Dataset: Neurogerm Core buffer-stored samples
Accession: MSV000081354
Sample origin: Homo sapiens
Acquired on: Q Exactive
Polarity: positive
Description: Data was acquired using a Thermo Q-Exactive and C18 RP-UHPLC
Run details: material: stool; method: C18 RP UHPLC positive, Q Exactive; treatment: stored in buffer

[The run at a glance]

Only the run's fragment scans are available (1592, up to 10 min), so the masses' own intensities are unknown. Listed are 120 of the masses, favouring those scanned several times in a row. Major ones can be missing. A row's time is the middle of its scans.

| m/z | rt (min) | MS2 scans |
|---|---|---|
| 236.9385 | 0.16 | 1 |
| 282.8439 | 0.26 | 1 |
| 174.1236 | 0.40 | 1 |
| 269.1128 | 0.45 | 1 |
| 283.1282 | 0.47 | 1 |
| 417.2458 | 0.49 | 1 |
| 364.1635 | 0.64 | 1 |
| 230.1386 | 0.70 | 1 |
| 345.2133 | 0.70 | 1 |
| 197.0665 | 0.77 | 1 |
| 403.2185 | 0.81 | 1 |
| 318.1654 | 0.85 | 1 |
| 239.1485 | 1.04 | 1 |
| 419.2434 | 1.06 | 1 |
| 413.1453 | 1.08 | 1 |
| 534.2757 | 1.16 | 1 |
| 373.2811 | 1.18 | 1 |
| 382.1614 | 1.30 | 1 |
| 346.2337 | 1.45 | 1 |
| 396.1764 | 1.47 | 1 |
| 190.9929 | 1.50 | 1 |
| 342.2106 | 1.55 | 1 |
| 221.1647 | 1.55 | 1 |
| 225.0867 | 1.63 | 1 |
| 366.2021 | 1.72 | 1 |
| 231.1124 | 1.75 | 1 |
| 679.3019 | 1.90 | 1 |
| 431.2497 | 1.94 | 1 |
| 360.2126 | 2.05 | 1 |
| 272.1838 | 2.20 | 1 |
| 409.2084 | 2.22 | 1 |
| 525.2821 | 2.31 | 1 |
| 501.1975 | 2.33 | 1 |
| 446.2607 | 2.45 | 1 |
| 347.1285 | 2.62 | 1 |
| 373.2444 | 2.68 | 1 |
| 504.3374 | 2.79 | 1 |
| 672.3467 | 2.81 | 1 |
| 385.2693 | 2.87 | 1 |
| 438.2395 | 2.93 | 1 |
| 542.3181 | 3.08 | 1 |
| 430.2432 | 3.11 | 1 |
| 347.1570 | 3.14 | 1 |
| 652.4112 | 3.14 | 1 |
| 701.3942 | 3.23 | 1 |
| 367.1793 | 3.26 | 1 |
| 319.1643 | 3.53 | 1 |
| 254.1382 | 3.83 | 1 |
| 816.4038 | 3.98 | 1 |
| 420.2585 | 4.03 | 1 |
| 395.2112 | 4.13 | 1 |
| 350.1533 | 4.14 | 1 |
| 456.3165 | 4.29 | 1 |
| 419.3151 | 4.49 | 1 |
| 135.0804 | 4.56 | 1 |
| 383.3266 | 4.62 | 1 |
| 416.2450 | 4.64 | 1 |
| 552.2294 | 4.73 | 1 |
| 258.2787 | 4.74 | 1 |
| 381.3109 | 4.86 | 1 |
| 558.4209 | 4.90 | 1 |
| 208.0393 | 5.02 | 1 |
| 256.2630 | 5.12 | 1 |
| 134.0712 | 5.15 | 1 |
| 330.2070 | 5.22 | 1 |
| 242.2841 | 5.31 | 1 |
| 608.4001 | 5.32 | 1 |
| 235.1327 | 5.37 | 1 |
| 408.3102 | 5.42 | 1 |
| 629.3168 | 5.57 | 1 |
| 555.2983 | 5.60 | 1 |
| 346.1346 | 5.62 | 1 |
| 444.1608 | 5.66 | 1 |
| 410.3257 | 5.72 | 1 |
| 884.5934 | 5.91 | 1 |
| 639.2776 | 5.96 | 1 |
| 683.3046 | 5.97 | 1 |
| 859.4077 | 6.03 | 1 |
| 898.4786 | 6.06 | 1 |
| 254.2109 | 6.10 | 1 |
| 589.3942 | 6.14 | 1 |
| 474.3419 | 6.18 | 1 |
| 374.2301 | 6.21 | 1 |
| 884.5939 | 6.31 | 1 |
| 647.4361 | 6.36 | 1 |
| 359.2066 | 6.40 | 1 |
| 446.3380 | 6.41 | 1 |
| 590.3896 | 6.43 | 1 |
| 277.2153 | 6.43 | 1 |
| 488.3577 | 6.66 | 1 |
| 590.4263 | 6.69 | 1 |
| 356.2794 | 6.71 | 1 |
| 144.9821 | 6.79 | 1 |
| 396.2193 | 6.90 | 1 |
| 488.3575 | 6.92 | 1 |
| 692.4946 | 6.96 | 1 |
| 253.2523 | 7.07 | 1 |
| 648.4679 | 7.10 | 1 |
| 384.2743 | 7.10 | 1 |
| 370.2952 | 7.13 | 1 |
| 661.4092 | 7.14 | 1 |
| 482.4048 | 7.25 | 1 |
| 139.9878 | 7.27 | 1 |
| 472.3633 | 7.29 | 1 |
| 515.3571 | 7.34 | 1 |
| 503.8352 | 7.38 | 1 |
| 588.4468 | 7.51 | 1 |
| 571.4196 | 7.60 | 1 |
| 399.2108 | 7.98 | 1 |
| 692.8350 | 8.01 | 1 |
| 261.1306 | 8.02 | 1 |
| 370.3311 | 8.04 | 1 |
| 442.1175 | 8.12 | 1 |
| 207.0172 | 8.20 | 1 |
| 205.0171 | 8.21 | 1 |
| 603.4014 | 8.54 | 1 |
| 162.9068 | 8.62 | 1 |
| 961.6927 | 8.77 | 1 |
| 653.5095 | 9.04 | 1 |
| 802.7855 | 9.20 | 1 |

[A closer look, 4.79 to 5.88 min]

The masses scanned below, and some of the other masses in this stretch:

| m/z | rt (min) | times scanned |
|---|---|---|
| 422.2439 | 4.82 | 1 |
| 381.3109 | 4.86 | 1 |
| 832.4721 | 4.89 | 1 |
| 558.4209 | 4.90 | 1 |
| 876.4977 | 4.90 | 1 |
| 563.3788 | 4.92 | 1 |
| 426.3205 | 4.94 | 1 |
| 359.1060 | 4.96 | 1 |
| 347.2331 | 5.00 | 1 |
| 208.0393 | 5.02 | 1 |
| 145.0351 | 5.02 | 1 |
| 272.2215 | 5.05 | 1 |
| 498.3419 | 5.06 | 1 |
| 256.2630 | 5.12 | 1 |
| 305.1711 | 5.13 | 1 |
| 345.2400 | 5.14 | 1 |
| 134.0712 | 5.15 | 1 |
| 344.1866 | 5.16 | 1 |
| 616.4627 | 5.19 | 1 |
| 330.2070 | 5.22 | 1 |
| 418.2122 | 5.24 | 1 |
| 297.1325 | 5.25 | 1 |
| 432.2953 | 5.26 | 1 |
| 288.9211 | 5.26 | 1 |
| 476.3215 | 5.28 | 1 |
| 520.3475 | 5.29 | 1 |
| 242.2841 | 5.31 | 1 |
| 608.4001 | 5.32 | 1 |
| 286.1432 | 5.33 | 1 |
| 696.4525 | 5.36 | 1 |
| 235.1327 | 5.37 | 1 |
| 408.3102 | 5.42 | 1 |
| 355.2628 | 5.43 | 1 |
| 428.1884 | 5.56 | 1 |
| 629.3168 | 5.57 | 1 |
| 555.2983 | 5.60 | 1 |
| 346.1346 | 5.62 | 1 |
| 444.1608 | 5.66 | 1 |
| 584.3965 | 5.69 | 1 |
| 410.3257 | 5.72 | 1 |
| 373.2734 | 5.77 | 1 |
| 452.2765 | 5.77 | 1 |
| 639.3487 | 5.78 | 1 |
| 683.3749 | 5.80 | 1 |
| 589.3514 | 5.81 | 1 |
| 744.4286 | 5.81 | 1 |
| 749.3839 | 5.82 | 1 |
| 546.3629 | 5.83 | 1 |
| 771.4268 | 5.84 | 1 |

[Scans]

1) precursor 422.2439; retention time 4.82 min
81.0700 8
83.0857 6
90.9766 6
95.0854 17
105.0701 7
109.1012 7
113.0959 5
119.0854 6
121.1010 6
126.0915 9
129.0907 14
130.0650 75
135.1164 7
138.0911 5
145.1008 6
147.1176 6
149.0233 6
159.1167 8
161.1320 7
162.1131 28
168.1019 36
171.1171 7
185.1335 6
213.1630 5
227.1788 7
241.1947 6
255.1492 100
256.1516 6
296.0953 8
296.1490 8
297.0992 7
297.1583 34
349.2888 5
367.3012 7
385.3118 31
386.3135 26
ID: Best ion formula, uncertain: C25H32N3O3+. This scan alone may not settle the call. Confidence 0.73.
Peaks: 255.1492: C16H19N2O+ (loss of C9H13NO2); 241.1947: C18H25+ (loss of C7H7N3O3); 227.1788: C17H23+ (loss of C8H9N3O3); 213.1630: C16H21+; 171.1171: C13H15+; 168.1019: C9H14NO2+; 162.1131: C7H16NO3+; 161.1320: C12H17+; 159.1167: C12H15+; 149.0233: C8H5O3+; 147.1176: C11H15+; 145.1008: C11H13+; 138.0911: C8H12NO+; 135.1164: C10H15+; 130.0650: C9H8N+; 129.0907: C7H13O2+; 126.0915: C7H12NO+; 121.1010: C9H13+; 119.0854: C9H11+; 113.0959: C7H13O+; 109.1012: C8H13+; 105.0701: C8H9+; 95.0854: C7H11+; 83.0857: C6H11+; 81.0700: C6H9+

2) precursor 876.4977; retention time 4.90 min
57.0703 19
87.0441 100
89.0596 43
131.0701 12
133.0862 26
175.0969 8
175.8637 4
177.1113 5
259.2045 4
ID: By mass alone: 133.0862 C6H13O3+, 131.0701 C6H11O3+, 89.0596 C4H9O2+, 87.0441 C4H7O2+, 57.0703 C4H9+. No confident formula. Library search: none.

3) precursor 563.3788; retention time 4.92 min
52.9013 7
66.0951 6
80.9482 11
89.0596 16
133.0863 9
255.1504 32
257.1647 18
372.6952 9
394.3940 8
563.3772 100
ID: Best ion formula, uncertain: C27H56NaO10+. This ion alone may not settle the call.

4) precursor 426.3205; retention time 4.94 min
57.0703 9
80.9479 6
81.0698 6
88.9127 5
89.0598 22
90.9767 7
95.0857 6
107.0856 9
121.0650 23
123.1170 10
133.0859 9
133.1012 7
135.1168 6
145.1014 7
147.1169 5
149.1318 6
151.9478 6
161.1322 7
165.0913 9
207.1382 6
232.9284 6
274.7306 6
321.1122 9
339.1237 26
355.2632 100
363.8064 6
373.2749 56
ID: Ion C24H44NO5+, likely [M+NH4]+ of C24H40O5; structure open. Confidence 0.94. Class: Steroids and steroid derivatives.
Peaks: 373.2749: C24H37O3+ (loss of 2 H2O + NH3); 355.2632: C24H35O2+; 207.1382: C13H19O2+; 165.0913: C10H13O2+; 161.1322: C12H17+; 149.1318: C11H17+; 147.1169: C11H15+; 145.1014: C11H13+; 135.1168: C10H15+; 133.1012: C10H13+; 123.1170: C9H15+; 121.0650: C8H9O+; 107.0856: C8H11+; 95.0857: C7H11+; 81.0698: C6H9+; 57.0703: C4H9+
Candidates for C24H40O5 [M+NH4]+, with the chance of each: CC(CCC(=O)O)C1CCC2C3C(CCC12C)C1(C)CCC(O)CC1CC3(O)O: 7%; 1,3,12-Trihydroxycholan-24-oic acid, CC(CCC(=O)O)C1CCC2C3CCC4CC(O)CC(O)C4(C)C3CC(O)C12C: 4%; 6a,12a-Dihydroxylithocholic acid, CC(CCC(=O)O)C1CCC2C3CC(O)C4CC(O)CCC4(C)C3CC(O)C12C: 3%; something else: 86%

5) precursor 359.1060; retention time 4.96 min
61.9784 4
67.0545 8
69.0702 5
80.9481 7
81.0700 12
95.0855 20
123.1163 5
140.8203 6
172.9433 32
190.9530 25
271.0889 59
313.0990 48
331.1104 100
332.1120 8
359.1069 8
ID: Precursor loses CO to 331.1104. Candidate ion formulas, none certain: C18H19N2O4S+, score 0.86. If right, neutral C18H18N2O4S, [M+H]+. Assuming C18H19N2O4S+: fragment formulas: 331.1104 C17H19N2O3S+, 313.0990 C17H17N2O2S+, 271.0889 C15H15N2OS+, 95.0855 C7H11+, 81.0700 C6H9+, 69.0702 C5H9+, 67.0545 C5H7+. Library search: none.

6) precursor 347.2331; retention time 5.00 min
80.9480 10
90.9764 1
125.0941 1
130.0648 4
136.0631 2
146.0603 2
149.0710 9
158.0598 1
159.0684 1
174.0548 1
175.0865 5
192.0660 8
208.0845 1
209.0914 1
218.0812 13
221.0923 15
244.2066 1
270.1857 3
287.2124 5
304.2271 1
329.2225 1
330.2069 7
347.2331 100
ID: Ion C20H31N2O3+, likely [M+H]+ of C20H30N2O3; structure open. Confidence 0.89.
Peaks: 347.2331: precursor; 330.2069: C20H28NO3+ (loss of NH3); 329.2225: C20H29N2O2+ (loss of H2O); 304.2271: C19H30NO2+ (loss of HNCO); 287.2124: C18H27N2O+ (loss of C2H4O2); 270.1857: C18H24NO+ (loss of C2H7NO2); 244.2066: C17H26N+ (loss of C3H5NO3); 221.0923: C11H13N2O3+ (loss of C9H18); 218.0812: C12H12NO3+ (loss of C8H19N); 209.0914: C10H13N2O3+ (loss of C10H18); 192.0660: C10H10NO3+ (loss of C10H21N); 175.0865: C10H11N2O+ (loss of C10H20O2); 174.0548: C10H8NO2+ (loss of C10H23NO); 158.0598: C10H8NO+ (loss of C10H23NO2); 149.0710: C8H9N2O+ (loss of C12H22O2); 146.0603: C9H8NO+; 136.0631: C7H8N2O+•; 130.0648: C9H8N+

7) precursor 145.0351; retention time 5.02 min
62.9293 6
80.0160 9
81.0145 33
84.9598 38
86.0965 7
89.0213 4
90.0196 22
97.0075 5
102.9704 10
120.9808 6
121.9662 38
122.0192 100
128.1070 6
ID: No confident formula. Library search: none.

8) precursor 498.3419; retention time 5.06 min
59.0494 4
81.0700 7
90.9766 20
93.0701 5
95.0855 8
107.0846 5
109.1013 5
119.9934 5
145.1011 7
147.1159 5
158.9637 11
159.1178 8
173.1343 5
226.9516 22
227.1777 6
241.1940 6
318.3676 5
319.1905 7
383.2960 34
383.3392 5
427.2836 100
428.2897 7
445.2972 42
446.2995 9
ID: Ion C27H48NO7+, likely [M+NH4]+ of C27H44O7; structure open. Confidence 0.91. Class: Steroids and steroid derivatives. This scan alone may not settle the call.
Peaks: 427.2836: C27H39O4+; 383.2960: C26H39O2+; 241.1940: C18H25+; 159.1178: C12H15+; 147.1159: C11H15+; 145.1011: C11H13+; 109.1013: C8H13+; 107.0846: C8H11+; 95.0855: C7H11+; 93.0701: C7H9+; 81.0700: C6H9+; 59.0494: C3H7O+
Candidates for C27H44O7 [M+NH4]+, with the chance of each: CC(CCCC(C(=O)O)C(=O)O)C1CCC2C3C(O)CC4CC(O)CCC4(C)C3CC(O)C12C (in silico): 12%; something else: 88%

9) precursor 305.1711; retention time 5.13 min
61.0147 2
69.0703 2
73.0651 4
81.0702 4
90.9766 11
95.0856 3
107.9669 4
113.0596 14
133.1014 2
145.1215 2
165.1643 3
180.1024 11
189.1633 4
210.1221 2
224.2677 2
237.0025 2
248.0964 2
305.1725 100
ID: By mass alone: 165.1643 C12H21+, 133.1014 C10H13+, 113.0596 C6H9O2+, 95.0856 C7H11+, 81.0702 C6H9+, 73.0651 C4H9O+, 69.0703 C5H9+. No confident formula. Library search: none.

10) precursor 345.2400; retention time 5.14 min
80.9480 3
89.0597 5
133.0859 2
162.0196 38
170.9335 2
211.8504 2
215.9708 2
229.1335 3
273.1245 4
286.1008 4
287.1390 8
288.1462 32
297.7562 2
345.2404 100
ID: By mass alone: 133.0859 C6H13O3+, 89.0597 C4H9O2+. No confident formula. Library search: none.

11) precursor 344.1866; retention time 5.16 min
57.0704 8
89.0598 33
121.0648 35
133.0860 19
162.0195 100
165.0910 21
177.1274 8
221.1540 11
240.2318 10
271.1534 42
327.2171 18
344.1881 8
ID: By mass alone: 133.0860 C6H13O3+, 121.0648 C8H9O+, 89.0598 C4H9O2+, 57.0704 C4H9+. No confident formula. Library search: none.

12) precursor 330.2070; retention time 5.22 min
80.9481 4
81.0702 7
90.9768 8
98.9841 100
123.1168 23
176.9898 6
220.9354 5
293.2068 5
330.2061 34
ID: Best ion formula, uncertain: C20H28NO3+. This scan alone may not settle the call. Some main peaks are unassigned, so the spectrum may be mixed.

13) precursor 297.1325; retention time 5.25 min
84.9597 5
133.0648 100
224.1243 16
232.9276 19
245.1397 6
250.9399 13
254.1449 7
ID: Best ion formula, uncertain: C15H21O6+. This spectrum alone may not be enough to confirm it. Confidence 0.58.
Peaks: 133.0648: C9H9O+ (loss of C6H12O5)

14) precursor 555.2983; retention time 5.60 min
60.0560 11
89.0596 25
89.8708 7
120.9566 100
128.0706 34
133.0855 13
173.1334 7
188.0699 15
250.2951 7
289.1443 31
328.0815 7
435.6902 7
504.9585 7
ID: By mass alone: 128.0706 C6H10NO2+, 89.0596 C4H9O2+. No confident formula. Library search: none.

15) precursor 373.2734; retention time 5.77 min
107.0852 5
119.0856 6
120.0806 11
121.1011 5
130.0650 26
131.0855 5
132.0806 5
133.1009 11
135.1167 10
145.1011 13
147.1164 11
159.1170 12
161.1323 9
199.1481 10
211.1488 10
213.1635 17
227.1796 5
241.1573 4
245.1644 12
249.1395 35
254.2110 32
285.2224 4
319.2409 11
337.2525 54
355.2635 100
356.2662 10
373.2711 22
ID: Precursor loses H2O to 355.2635, 2 H2O to 337.2525, 3 H2O to 319.2409. By mass alone: 161.1323 C12H17+, 159.1170 C12H15+, 147.1164 C11H15+, 145.1011 C11H13+, 135.1167 C10H15+, 133.1009 C10H13+, 132.0806 C9H10N+, 130.0650 C9H8N+, 121.1011 C9H13+, 120.0806 C8H10N+, 119.0856 C9H11+. No confident formula. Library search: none.

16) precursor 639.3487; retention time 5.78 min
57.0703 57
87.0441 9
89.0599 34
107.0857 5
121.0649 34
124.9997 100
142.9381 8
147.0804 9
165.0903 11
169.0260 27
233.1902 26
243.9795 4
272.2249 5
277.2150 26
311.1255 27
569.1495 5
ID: By mass alone: 121.0649 C8H9O+, 89.0599 C4H9O2+, 87.0441 C4H7O2+, 57.0703 C4H9+. No confident formula. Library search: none.

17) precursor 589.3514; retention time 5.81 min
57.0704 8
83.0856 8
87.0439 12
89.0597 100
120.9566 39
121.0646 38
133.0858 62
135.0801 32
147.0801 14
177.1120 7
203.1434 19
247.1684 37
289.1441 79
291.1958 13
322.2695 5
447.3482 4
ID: By mass alone: 133.0858 C6H13O3+, 121.0646 C8H9O+, 89.0597 C4H9O2+, 87.0439 C4H7O2+, 83.0856 C6H11+, 57.0704 C4H9+. No confident formula. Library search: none.

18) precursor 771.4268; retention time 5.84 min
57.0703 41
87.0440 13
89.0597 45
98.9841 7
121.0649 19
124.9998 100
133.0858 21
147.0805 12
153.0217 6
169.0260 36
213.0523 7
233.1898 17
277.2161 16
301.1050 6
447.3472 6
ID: By mass alone: 133.0858 C6H13O3+, 121.0649 C8H9O+, 89.0597 C4H9O2+, 87.0440 C4H7O2+, 57.0703 C4H9+. No confident formula. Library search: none.

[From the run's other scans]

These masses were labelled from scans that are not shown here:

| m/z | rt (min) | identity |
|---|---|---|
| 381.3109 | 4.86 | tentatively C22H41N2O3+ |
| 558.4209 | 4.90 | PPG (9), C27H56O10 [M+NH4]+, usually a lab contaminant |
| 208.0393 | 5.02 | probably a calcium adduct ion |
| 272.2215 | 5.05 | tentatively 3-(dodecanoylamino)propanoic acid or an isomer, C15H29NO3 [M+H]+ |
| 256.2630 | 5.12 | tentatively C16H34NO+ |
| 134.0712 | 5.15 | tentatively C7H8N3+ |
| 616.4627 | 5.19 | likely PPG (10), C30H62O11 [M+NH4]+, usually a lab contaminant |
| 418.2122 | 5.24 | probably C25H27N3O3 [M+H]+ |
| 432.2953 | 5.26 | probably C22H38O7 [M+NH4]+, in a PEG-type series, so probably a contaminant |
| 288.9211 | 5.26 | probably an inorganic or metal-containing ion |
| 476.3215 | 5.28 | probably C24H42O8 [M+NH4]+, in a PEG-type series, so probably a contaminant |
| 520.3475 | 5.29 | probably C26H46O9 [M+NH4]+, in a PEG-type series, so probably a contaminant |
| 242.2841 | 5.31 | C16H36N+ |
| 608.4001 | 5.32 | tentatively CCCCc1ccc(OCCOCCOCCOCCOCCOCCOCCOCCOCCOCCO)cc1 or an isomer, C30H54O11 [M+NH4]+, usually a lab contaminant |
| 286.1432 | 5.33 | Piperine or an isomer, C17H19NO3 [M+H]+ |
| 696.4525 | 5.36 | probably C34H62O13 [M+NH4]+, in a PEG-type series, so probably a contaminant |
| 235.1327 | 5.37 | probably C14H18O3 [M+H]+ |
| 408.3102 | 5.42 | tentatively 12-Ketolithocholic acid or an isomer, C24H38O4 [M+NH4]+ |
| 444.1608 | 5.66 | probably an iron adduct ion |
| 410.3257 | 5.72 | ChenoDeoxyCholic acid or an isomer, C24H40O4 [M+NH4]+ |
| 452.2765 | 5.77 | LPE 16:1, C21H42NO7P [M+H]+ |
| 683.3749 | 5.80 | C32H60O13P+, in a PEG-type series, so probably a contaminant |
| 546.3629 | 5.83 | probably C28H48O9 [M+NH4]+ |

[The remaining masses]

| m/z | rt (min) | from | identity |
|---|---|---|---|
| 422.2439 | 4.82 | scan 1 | tentatively C25H32N3O3+ |
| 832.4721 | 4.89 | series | likely a PEG-type polymer or detergent, in a series 44.026 Da apart in neutral mass |
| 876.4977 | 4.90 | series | likely a PEG-type polymer or detergent, in a series 44.026 Da apart in neutral mass |
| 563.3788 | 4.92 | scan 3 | tentatively C27H56NaO10+ |
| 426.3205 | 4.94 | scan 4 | probably C24H40O5 [M+NH4]+ |
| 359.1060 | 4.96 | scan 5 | no label |
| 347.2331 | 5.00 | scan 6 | probably C20H30N2O3 [M+H]+ |
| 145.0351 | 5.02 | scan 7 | no label |
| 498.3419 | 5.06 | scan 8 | probably C27H44O7 [M+NH4]+ |
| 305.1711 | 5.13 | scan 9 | no label |
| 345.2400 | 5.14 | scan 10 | no label |
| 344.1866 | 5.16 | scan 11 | no label |
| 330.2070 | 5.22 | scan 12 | tentatively C20H28NO3+ (the spectrum may be mixed) |
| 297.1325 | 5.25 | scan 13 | tentatively C15H21O6+ |
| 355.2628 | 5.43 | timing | probably [M+H-2H2O]+ of the molecule that gives 408.3102 (tentatively 12-Ketolithocholic acid or an isomer) |
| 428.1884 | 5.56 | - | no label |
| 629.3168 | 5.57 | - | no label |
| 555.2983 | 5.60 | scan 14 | no label |
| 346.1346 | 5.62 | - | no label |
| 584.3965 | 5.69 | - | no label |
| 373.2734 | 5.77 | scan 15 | no label |
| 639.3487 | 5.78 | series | likely a PEG-type polymer or detergent, in a series 44.026 Da apart in neutral mass |
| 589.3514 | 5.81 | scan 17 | no label |
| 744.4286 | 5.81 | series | likely a PEG-type polymer or detergent, in a series 44.026 Da apart in neutral mass |
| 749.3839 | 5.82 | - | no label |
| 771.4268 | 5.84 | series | likely a PEG-type polymer or detergent, in a series 44.026 Da apart in neutral mass |

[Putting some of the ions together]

- At 5.42 min, 2 masses probably come from one molecule, tentatively 12-Ketolithocholic acid or an isomer (C24H38O4): 408.3102 [M+NH4]+ and 355.2628 [M+H-2H2O]+.